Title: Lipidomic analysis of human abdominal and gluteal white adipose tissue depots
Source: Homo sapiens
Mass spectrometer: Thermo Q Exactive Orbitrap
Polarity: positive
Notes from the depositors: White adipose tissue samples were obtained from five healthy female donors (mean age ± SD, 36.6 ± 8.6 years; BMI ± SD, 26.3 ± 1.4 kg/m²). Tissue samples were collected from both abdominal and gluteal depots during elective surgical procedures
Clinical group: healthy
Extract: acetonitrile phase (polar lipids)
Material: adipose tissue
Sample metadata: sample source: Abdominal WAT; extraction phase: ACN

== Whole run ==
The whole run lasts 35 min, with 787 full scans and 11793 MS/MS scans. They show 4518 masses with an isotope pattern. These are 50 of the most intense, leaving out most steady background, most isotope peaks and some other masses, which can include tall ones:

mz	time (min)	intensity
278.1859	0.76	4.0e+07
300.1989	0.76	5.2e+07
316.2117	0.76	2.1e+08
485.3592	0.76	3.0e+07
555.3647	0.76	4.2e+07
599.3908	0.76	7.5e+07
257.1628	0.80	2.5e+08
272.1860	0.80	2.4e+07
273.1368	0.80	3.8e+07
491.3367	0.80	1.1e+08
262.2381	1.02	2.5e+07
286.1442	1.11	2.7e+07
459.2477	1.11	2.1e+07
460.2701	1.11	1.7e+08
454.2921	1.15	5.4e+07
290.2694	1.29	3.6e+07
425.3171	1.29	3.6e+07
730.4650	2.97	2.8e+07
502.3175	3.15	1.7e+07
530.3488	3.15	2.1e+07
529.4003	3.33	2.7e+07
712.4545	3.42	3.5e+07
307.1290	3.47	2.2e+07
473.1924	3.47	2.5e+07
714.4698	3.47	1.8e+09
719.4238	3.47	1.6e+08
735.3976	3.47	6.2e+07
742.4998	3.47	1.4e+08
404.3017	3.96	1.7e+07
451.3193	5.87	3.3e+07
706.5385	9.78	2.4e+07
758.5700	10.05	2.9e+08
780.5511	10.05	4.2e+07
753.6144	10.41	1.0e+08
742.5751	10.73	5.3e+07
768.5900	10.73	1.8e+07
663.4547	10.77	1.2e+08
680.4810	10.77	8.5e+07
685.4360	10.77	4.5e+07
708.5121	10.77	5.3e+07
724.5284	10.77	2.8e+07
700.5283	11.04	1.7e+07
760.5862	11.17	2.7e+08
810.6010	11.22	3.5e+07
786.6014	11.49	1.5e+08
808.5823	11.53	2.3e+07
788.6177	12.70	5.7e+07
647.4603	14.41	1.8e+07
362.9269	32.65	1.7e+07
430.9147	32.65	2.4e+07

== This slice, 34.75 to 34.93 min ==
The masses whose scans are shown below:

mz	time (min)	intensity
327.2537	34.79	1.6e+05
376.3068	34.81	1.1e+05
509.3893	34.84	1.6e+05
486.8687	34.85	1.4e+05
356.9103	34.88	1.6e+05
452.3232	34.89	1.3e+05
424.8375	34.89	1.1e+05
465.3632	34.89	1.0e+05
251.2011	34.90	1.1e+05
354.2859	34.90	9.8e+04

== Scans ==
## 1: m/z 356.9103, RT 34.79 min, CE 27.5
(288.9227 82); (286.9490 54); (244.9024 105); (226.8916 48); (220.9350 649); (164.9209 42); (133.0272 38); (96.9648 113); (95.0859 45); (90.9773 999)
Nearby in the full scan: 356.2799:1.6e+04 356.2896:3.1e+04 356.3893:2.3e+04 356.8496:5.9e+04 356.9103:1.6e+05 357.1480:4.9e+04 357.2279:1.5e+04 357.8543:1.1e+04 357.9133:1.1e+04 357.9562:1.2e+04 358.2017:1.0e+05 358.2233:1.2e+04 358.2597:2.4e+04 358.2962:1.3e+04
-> Likely inorganic or metal-containing ion. This scan alone may not settle the call.

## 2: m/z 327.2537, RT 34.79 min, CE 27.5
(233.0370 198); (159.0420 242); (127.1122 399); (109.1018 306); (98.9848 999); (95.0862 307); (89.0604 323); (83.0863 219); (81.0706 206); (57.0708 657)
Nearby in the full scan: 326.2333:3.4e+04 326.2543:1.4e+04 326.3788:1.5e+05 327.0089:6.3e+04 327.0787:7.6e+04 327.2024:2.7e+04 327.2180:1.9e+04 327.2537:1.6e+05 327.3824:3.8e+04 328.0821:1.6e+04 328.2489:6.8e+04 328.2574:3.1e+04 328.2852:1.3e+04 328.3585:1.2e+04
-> Ion formula C19H35O4+; adduct and structure open. May be an in-source fragment. The spectrum may be mixed.
Assigned peaks: 57.0708: C4H9+ | 81.0706: C6H9+ | 83.0863: C6H11+ | 95.0862: C7H11+ | 109.1018: C8H13+ | 127.1122: C8H15O+

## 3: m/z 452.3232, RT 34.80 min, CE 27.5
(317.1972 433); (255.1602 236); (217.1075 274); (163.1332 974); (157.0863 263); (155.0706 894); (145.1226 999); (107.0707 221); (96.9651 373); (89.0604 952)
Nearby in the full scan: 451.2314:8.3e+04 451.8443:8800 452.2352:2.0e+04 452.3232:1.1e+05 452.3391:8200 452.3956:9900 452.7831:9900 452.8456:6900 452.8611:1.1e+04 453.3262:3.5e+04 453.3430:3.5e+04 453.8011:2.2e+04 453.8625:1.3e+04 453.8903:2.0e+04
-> [M+NH4]+ of C22H42O8; best candidate, uncertain: Bis[2-(2-butoxyethoxy)ethyl] hexandioate, CCCCOCCOCCOC(=O)CCCCC(=O)OCCOCCOCCCC.
Ranked candidates for C22H42O8 [M+NH4]+: Bis[2-(2-butoxyethoxy)ethyl] hexandioate, CCCCOCCOCCOC(=O)CCCCC(=O)OCCOCCOCCCC 70% | not listed 30%
Assigned peaks: 89.0604: C4H9O2+ | 107.0707: C4H11O3+ | 145.1226: C8H17O2+ | 155.0706: C8H11O3+ | 157.0863: C8H13O3+ | 163.1332: C8H19O3+ | 217.1075: C10H17O5+

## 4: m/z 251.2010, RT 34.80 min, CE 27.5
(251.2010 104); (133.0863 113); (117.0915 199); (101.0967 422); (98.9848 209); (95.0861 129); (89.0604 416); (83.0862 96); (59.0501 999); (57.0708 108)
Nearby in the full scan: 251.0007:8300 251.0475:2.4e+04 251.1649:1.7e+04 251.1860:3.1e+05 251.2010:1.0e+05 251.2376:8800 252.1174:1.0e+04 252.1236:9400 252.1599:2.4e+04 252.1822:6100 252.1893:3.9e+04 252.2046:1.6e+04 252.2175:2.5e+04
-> C16H27O2+; most likely C16H26O2 as [M+H]+. No structure assigned. The spectrum may be mixed.
Assigned peaks: 57.0708: C4H9+ | 59.0501: C3H7O+ | 83.0862: C6H11+ | 95.0861: C7H11+ | 101.0967: C6H13O+ | 117.0915: C6H13O2+ | 251.2010: C16H27O2+ precursor

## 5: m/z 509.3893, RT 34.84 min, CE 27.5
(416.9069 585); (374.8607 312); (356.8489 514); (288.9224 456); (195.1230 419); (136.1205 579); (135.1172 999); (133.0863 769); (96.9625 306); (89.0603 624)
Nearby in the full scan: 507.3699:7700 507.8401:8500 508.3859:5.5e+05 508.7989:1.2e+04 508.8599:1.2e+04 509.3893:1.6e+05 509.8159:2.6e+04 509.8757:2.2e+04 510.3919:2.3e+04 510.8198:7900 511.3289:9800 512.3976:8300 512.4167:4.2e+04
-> Ion formula probably C26H54NO8+. What was isolated is the M+1 isotope of that ion.

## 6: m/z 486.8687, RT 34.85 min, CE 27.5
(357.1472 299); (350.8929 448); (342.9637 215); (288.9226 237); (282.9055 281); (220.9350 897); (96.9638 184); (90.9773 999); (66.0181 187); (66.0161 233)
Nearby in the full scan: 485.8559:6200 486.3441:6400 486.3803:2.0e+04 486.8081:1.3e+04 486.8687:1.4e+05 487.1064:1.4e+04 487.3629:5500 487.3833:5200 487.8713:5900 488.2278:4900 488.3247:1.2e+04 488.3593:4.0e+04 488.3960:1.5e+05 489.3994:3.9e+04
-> Likely inorganic or metal-containing ion.

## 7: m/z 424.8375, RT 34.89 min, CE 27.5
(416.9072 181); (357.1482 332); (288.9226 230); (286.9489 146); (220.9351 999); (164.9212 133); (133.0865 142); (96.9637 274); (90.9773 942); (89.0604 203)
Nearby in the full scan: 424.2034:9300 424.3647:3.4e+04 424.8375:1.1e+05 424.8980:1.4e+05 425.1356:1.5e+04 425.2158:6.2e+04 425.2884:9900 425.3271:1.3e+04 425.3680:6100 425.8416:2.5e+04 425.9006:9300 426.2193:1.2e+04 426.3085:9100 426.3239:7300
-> Likely inorganic or metal-containing ion. The spectrum may be mixed.

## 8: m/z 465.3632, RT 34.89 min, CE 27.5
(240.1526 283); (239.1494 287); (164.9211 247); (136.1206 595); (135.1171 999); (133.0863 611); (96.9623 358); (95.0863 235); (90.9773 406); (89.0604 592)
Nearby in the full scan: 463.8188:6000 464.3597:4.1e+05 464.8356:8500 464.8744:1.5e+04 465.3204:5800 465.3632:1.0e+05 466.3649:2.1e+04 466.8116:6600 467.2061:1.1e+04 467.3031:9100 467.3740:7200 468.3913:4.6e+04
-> Fragments with one fitting formula: 135.1171 C10H15+, 133.0863 C6H13O3+, 95.0863 C7H11+, 89.0604 C4H9O2+.

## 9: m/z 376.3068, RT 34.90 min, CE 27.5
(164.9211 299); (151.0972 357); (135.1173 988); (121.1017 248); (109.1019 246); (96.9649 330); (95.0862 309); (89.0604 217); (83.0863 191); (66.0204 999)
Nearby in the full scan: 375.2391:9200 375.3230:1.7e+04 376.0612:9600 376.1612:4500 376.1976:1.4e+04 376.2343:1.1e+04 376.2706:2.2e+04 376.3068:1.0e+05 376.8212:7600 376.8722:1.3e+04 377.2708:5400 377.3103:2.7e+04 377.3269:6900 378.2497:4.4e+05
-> C20H42NO5+; most likely C20H38O5 as [M+NH4]+. No structure assigned. This scan alone may not settle the call.
Assigned peaks: 83.0863: C6H11+ | 95.0862: C7H11+ | 109.1019: C8H13+ | 121.1017: C9H13+ | 135.1173: C10H15+ | 151.0972: C6H15O4+

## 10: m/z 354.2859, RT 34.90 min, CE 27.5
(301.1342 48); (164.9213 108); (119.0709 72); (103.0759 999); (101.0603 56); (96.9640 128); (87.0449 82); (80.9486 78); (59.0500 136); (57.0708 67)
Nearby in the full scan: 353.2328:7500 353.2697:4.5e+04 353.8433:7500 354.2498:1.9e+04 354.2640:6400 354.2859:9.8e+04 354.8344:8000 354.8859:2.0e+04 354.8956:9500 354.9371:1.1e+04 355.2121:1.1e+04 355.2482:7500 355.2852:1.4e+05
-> C17H40NO6+; most likely C17H36O6 as [M+NH4]+. No structure assigned. Class: Organooxygen compounds. This scan alone may not settle the call.
Ranked candidates for C17H36O6 [M+NH4]+: CCCCOCCOCCOCOCCOCCOCCCC 38% | not listed 62%
Assigned peaks: 57.0708: C4H9+ | 59.0500: C3H7O+ | 87.0449: C4H7O2+ | 101.0603: C5H9O2+ | 103.0759: C5H11O2+ | 119.0709: C5H11O3+

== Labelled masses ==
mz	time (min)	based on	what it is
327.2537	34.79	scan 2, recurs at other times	C19H35O4+ (the spectrum may be mixed) (perhaps background, or a peak's tail)
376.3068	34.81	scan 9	probably C20H38O5 [M+NH4]+
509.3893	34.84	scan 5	perhaps an isotope peak of C26H54NO8+
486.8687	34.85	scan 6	probably an inorganic or metal-containing ion
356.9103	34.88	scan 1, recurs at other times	probably an inorganic or metal-containing ion (perhaps background, or a peak's tail)
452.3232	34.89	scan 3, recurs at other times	tentatively Bis[2-(2-butoxyethoxy)ethyl] hexandioate, C22H42O8 [M+NH4]+, usually a lab contaminant (perhaps background, or a peak's tail)
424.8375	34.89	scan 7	probably an inorganic or metal-containing ion
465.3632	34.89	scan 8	unlabelled
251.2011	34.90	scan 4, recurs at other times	probably C16H26O2 [M+H]+ (the spectrum may be mixed) (perhaps background, or a peak's tail)
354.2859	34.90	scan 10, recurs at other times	probably C17H36O6 [M+NH4]+ (perhaps background, or a peak's tail)